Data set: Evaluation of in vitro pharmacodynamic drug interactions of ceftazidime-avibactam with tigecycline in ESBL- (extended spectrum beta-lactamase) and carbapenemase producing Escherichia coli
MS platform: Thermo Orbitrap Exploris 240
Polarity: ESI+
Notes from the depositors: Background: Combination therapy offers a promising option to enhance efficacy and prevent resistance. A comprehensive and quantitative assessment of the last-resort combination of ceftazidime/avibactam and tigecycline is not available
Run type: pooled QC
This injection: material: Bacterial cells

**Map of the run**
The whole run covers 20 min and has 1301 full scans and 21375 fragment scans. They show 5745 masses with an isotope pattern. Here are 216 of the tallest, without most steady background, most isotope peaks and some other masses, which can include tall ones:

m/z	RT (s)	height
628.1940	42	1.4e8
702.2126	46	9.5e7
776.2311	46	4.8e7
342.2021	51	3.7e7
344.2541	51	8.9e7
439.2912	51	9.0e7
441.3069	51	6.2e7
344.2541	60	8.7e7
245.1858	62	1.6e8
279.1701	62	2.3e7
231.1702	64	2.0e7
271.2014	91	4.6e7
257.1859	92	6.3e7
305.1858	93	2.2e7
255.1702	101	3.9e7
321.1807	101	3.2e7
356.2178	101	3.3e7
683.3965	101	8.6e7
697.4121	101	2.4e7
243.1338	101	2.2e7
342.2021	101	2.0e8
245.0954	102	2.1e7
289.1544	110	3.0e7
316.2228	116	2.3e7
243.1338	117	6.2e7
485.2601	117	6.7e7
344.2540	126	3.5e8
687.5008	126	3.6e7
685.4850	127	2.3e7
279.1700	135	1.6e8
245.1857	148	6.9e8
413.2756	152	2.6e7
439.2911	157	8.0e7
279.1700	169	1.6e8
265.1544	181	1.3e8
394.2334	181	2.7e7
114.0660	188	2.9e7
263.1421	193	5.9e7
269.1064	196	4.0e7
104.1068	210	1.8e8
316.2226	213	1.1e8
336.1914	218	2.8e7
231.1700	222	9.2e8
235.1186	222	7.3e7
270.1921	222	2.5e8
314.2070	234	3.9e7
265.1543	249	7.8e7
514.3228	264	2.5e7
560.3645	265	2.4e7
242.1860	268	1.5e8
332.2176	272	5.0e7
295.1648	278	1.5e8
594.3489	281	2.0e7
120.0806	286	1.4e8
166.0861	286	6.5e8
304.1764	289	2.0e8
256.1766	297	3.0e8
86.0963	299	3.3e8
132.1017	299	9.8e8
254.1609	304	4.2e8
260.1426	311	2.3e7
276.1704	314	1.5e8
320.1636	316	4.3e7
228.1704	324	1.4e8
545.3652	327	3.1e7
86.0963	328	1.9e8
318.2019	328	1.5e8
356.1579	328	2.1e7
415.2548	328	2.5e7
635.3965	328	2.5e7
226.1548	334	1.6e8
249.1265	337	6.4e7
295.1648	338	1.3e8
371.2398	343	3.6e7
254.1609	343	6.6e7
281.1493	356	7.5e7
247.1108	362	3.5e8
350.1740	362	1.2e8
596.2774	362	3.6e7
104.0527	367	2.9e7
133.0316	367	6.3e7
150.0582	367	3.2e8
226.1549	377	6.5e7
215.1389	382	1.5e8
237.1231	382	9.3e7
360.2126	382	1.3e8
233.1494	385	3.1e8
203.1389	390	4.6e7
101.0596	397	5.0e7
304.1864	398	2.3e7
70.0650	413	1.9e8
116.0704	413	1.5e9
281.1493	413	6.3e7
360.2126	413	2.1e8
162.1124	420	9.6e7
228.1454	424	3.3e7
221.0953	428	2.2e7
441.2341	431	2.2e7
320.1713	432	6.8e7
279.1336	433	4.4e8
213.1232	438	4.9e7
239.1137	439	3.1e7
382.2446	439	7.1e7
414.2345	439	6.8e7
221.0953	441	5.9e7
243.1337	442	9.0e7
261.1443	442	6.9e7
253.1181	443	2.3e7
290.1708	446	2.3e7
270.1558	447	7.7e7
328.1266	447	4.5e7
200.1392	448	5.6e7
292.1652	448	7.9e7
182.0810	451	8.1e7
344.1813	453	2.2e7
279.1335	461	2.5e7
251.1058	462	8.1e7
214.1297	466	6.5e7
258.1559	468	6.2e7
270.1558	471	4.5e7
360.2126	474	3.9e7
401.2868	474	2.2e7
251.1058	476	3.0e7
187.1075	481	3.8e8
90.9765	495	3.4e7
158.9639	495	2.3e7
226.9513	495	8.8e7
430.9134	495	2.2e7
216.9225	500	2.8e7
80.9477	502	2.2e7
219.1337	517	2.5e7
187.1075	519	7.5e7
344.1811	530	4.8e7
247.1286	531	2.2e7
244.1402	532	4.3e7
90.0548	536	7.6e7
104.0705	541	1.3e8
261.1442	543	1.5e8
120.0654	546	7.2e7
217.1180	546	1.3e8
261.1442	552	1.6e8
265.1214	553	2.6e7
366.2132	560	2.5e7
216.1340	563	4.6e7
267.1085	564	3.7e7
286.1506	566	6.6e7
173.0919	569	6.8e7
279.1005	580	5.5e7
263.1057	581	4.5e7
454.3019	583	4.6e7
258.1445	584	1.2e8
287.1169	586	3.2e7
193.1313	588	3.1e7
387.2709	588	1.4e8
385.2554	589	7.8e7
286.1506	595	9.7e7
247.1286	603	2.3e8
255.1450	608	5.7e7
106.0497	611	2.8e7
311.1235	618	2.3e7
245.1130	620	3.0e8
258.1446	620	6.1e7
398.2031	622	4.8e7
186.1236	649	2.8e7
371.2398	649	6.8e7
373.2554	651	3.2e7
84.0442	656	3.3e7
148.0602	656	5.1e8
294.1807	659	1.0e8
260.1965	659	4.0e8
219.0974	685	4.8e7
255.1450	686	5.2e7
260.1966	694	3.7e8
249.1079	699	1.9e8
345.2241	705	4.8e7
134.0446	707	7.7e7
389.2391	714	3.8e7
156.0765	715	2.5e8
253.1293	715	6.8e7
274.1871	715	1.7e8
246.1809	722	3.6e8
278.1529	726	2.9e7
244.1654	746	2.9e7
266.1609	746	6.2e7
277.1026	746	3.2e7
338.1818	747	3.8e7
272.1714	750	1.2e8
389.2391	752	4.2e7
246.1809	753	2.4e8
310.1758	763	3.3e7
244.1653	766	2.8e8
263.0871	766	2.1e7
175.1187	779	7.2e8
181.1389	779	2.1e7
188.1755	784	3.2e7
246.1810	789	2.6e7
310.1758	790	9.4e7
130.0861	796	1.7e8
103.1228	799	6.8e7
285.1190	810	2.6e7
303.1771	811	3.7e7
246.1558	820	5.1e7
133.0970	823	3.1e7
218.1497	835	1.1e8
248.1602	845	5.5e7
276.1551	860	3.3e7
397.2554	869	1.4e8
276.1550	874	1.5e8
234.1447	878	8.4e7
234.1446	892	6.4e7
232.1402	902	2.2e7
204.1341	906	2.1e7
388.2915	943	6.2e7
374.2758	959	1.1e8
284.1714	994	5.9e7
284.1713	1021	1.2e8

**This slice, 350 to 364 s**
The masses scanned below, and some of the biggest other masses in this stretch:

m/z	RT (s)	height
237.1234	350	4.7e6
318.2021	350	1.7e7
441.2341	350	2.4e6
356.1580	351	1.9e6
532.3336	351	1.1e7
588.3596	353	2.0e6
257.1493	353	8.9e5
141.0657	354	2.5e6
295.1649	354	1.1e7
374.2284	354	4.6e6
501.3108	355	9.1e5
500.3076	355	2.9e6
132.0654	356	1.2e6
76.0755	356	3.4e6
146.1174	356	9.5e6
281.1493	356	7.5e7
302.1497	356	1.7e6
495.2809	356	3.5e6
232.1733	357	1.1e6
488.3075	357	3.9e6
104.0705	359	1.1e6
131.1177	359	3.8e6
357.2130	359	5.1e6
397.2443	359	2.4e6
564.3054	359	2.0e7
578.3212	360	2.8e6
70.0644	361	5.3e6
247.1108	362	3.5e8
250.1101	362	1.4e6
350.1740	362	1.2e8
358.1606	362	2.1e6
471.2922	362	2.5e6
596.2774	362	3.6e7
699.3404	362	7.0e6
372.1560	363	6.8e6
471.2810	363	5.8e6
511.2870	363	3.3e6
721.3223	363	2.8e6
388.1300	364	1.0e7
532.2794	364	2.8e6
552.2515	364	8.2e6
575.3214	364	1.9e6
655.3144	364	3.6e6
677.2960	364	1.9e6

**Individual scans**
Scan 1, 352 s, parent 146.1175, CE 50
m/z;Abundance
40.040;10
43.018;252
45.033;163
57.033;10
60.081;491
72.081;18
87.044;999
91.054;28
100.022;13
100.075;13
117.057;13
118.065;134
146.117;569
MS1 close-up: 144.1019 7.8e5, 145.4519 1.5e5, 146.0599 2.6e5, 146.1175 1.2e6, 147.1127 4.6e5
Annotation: [M]+ of C7H16NO2; best candidate, uncertain: Deoxycarnitine, C[N+](C)(C)CCCC(=O)O. (p = 0.63).
Peaks:
- 146.117: C7H16NO2+ precursor
- 87.044: C4H7O2+
- 60.081: C3H10N+
- 45.033: C2H5O+
- 43.018: C2H3O+
Structure candidates for C7H16NO2 [M]+, most likely first:
- Deoxycarnitine, C[N+](C)(C)CCCC(=O)O (0.63)
- Acetylcholine, CC(=O)OCC[N+](C)(C)C (0.10)
- not listed (0.27)

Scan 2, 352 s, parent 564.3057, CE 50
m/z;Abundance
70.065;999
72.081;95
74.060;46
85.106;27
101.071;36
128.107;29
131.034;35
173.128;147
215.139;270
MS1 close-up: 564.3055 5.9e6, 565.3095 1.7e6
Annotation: By mass alone: 173.128 C8H17N2O2+, 72.081 C4H10N+, 70.065 C4H8N+. Tentative formulas, best first: C32H42N3O6+ 0.31.

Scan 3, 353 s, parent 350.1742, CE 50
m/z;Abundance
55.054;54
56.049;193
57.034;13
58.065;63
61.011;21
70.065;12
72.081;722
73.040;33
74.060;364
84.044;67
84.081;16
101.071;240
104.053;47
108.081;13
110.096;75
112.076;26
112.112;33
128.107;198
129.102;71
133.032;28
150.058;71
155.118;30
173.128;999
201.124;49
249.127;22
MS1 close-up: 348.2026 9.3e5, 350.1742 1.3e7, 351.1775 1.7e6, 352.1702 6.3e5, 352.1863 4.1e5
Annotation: [M+H]+ of C14H27N3O5S; a weak lead is Thr-Val-Met, CSCCC(NC(=O)C(NC(=O)C(N)C(C)O)C(C)C)C(=O)O or something close to it. (p = 0.68).
Peaks:
- 201.124: C9H17N2O3+
- 173.128: C8H17N2O2+
- 150.058: C5H12NO2S+
- 129.102: C6H13N2O+
- 128.107: C7H14NO+
- 110.096: C7H12N+
- 104.053: C4H10NS+
- 101.071: C4H9N2O+
- 84.044: C4H6NO+
- 74.060: C3H8NO+
- 72.081: C4H10N+
- 58.065: C3H8N+
- 56.049: C3H6N+
- 55.054: C4H7+

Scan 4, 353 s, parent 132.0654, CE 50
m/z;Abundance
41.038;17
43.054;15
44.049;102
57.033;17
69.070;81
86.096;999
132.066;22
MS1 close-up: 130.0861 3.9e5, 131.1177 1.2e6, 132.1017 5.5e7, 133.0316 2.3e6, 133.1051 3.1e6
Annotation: Ion formula C5H10NO3+; adduct and structure open. Much of the strong signal is not assigned to this ion. The spectrum may be mixed.

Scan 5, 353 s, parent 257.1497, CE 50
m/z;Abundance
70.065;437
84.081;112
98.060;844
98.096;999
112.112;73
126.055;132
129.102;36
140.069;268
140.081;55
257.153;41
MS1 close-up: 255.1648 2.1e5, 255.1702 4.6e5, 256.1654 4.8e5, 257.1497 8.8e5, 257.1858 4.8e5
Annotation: Likely formula C12H20N2O4 ([M+H]+, ion C12H21N2O4+). (p = 0.75).
Peaks:
- 126.055: C6H8NO2+
- 112.112: C7H14N+
- 98.096: C6H12N+
- 98.060: C5H8NO+
- 84.081: C5H10N+
- 70.065: C4H8N+
Structure candidates for C12H20N2O4 [M+H]+, most likely first:
- CCC(C)C(NC(=O)CN1CCCC1=O)C(=O)O (0.10)
- CC(C)CC(NC(=O)C1CCCN1C=O)C(=O)O (in silico) (0.06)
- CCC(C)C(NC(=O)C1CCCN1C=O)C(=O)O (in silico) (0.05)
- CC(C)CC(NC(=O)CN1CCCC1=O)C(=O)O (0.03)
- not listed (0.76)

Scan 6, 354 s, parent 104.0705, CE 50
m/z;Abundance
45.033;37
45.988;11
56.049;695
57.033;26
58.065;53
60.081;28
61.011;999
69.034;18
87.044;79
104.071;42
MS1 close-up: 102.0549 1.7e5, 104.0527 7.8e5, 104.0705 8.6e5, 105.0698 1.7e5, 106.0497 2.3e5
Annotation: Likely formula C4H9NO2 ([M+H]+, ion C4H10NO2+). Much of the strong signal is not assigned to this ion.

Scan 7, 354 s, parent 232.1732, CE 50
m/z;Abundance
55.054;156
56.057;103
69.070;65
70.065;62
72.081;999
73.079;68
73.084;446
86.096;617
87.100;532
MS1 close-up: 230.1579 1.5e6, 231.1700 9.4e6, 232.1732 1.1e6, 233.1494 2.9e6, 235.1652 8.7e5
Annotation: [M+H]+ of C11H22N2O3; a weak lead is ValylIsoleucine, CCC(C)C(NC(=O)C(N)C(C)C)C(=O)O or something close to it. What was isolated is the M+1 isotope of that ion. (p = 0.51)

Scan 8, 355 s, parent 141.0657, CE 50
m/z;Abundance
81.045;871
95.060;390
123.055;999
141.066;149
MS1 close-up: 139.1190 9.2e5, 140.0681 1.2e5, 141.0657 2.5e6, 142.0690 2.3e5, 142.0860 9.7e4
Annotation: [M+H]+ of C6H8N2O2; best candidate, uncertain: imidazole propionate, O=C(O)CCc1c[nH]cn1. (p = 0.53).
Peaks:
- 141.066: C6H9N2O2+ precursor
- 123.055: C6H7N2O+
- 95.060: C5H7N2+
- 81.045: C4H5N2+
Structure candidates for C6H8N2O2 [M+H]+, most likely first:
- imidazole propionate, O=C(O)CCc1c[nH]cn1 (0.53)
- 2-(1,2-dihydropyrazin-2-yl)acetic acid, O=C(O)CC1C=NC=CN1 (0.05)
- not listed (0.42)

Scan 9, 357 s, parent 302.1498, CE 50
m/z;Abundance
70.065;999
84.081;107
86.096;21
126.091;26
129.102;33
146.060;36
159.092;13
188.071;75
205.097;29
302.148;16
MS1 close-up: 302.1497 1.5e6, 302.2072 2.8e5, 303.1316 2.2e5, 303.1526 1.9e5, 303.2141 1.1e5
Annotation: Likely prolyltryptophan, O=C(O)C(Cc1c[nH]c2ccccc12)NC(=O)C1CCCN1 or a close isomer (C16H19N3O3, [M+H]+). (p = 0.77).
Peaks:
- 302.148: C16H20N3O3+ precursor
- 188.071: C11H10NO2+
- 84.081: C5H10N+
- 70.065: C4H8N+

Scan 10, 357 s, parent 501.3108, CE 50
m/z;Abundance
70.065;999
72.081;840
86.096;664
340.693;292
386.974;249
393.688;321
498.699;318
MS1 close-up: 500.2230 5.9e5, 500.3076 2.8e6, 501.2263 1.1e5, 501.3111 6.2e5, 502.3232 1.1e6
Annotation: Tentative composition C32H41N2O3+. (p = 0.63).
Peaks:
- 86.096: C5H12N+
- 72.081: C4H10N+
- 70.065: C4H8N+
Structure candidates for C32H40N2O3 [M+H]+, most likely first:
- Cc1cc(C)cc(-c2ccc(OCCN(C)C)c(C(=O)C=Cc3ccccc3OCCCN(C)C)c2)c1 (0.14)
- Cc1cc(C)cc(-c2ccc(OCCN(C)C)c(C=CC(=O)c3ccccc3OCCCN(C)C)c2)c1 (0.06)
- not listed (0.80)

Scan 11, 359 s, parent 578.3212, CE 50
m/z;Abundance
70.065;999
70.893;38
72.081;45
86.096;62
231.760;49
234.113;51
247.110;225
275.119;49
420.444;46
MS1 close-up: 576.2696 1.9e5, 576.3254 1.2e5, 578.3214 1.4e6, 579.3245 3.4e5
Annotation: By mass alone: 86.096 C5H12N+, 70.065 C4H8N+.

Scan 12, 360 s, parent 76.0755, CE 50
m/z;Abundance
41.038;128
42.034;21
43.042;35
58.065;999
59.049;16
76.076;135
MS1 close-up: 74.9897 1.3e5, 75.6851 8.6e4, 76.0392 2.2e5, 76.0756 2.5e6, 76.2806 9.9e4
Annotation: [M+H]+ of C3H9NO, probably 1-Amino-2-propanol, CC(O)CN. (p = 0.71). Class: Organonitrogen compounds.
Peaks:
- 76.076: C3H10NO+ precursor
- 58.065: C3H8N+
- 41.038: C3H5+
Structure candidates for C3H9NO [M+H]+, most likely first:
- 1-Amino-2-propanol, CC(O)CN (0.71)
- Alaninol, CC(N)CO (0.03)
- not listed (0.26)

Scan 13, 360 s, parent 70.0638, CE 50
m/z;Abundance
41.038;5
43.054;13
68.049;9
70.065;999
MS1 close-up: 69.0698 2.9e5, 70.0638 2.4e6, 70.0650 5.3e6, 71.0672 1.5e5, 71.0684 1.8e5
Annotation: Tentative composition C4H8N+. (p = 0.88).
Peaks:
- 70.065: C4H8N+ precursor
- 43.054: C3H7+
- 41.038: C3H5+

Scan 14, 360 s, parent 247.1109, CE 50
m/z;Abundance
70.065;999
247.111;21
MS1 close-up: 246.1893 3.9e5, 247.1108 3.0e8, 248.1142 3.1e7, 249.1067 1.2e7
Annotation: [M+H]+ of C10H18N2O3S; a weak lead is Methionylproline, CSCCC(N)C(=O)N1CCCC1C(=O)O or something close to it. This scan alone may not settle the call. (p = 0.68).
Peaks:
- 247.111: C10H19N2O3S+ precursor
- 70.065: C4H8N+

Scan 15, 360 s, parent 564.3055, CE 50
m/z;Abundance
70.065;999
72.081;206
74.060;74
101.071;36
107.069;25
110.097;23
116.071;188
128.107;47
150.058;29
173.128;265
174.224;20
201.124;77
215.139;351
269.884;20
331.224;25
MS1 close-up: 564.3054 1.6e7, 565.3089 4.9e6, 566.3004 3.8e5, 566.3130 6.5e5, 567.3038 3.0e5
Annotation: By mass alone: 173.128 C8H17N2O2+, 116.071 C5H10NO2+, 74.060 C3H8NO+, 72.081 C4H10N+, 70.065 C4H8N+. Tentative formulas, best first: C32H42N3O6+ 0.12.

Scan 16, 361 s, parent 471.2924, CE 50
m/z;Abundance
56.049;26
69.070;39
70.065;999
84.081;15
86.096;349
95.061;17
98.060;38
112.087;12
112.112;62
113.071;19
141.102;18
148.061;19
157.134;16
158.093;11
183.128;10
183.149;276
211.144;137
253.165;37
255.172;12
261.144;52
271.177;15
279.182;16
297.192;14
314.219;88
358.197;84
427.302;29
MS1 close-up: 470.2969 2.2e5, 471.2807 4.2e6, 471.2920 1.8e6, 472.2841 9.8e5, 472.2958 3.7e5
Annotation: Tentative composition C21H39N6O6+. (p = 0.53) The spectrum may be mixed.
Peaks:
- 358.197: C16H28N3O6+
- 314.219: C14H28N5O3+
- 261.144: C11H21N2O5+
- 211.144: C11H19N2O2+
- 183.149: C10H19N2O+
- 112.112: C7H14N+
- 86.096: C5H12N+
- 70.065: C4H8N+

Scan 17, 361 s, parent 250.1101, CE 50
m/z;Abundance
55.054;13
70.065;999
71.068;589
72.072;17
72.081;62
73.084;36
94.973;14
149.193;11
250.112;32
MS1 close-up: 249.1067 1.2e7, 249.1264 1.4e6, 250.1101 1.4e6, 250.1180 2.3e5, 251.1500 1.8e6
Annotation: By mass alone: 72.081 C4H10N+, 70.065 C4H8N+.

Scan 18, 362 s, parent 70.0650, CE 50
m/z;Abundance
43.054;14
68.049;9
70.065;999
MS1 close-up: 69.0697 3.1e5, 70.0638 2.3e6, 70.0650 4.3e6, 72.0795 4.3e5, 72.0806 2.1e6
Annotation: Ion formula C4H8N+; adduct and structure open. May be an in-source fragment. (p = 0.99).
Peaks:
- 70.065: C4H8N+ precursor
- 43.054: C3H7+

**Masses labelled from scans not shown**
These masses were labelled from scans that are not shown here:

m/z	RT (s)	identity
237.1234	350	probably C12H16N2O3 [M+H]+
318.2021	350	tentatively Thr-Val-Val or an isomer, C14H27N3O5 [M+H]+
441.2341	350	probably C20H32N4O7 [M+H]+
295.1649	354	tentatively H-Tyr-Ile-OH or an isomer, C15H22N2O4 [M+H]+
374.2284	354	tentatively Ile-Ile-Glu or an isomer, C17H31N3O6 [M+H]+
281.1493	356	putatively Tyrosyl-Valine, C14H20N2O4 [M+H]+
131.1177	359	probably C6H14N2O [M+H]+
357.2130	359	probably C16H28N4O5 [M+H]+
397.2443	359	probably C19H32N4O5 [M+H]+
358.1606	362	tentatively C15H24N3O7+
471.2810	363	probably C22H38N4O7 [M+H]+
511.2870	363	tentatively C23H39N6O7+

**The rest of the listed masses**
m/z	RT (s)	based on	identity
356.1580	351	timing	probably [M+K]+ of the molecule that gives 318.2021 (tentatively Thr-Val-Val or an isomer)
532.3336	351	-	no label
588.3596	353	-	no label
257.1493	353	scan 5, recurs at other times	probably C12H20N2O4 [M+H]+ (perhaps background, or a peak's tail)
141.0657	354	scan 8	tentatively imidazole propionate, C6H8N2O2 [M+H]+
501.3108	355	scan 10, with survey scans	probably an isotope peak of 500.3076, and not the ion that its scan alone suggests
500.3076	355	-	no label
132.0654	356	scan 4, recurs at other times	probably C5H10NO3+ (the spectrum may be mixed) (perhaps background, or a peak's tail)
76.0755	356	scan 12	likely 1-Amino-2-propanol, C3H9NO [M+H]+
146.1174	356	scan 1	tentatively Deoxycarnitine, C7H16NO2 [M]+
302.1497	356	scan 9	likely prolyltryptophan or an isomer, C16H19N3O3 [M+H]+
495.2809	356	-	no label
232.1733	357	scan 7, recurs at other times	perhaps an isotope peak of C11H23N2O3+ (perhaps background, or a peak's tail)
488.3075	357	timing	probably [M+NH4]+ of the molecule that gives 471.2810 (C22H38N4O7)
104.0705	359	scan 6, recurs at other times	probably C4H9NO2 [M+H]+ (the spectrum may be mixed) (perhaps background, or a peak's tail)
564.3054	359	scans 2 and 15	no label
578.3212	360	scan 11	no label
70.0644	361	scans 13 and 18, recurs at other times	tentatively C4H8N+ (perhaps background, or a peak's tail)
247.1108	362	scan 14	tentatively Methionylproline or an isomer, C10H18N2O3S [M+H]+
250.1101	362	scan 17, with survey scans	probably an isotope peak of 247.1108
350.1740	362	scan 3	tentatively Thr-Val-Met or an isomer, C14H27N3O5S [M+H]+
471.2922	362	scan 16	tentatively C21H39N6O6+ (the spectrum may be mixed)
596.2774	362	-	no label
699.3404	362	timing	probably [2M+H]+ of the molecule that gives 350.1740 (tentatively Thr-Val-Met or an isomer)
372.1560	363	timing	probably [M+Na]+ of the molecule that gives 350.1740 (tentatively Thr-Val-Met or an isomer)
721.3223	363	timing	probably [2M+Na]+ of the molecule that gives 350.1740 (tentatively Thr-Val-Met or an isomer)
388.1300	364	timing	probably [M+K]+ of the molecule that gives 350.1740 (tentatively Thr-Val-Met or an isomer)
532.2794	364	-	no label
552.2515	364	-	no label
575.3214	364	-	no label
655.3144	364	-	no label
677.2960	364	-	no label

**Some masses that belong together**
- At 350 s, 2 masses probably come from one molecule, tentatively Thr-Val-Val or an isomer (C14H27N3O5): 318.2021 [M+H]+ and 356.1580 [M+K]+.
- At 362 s, 5 masses probably come from one molecule, tentatively Thr-Val-Met or an isomer (C14H27N3O5S): 350.1740 [M+H]+, 372.1560 [M+Na]+, 388.1300 [M+K]+, 699.3404 [2M+H]+ and 721.3223 [2M+Na]+.
- At 363 s, 2 masses probably come from one molecule, C22H38N4O7: 471.2810 [M+H]+ and 488.3075 [M+NH4]+.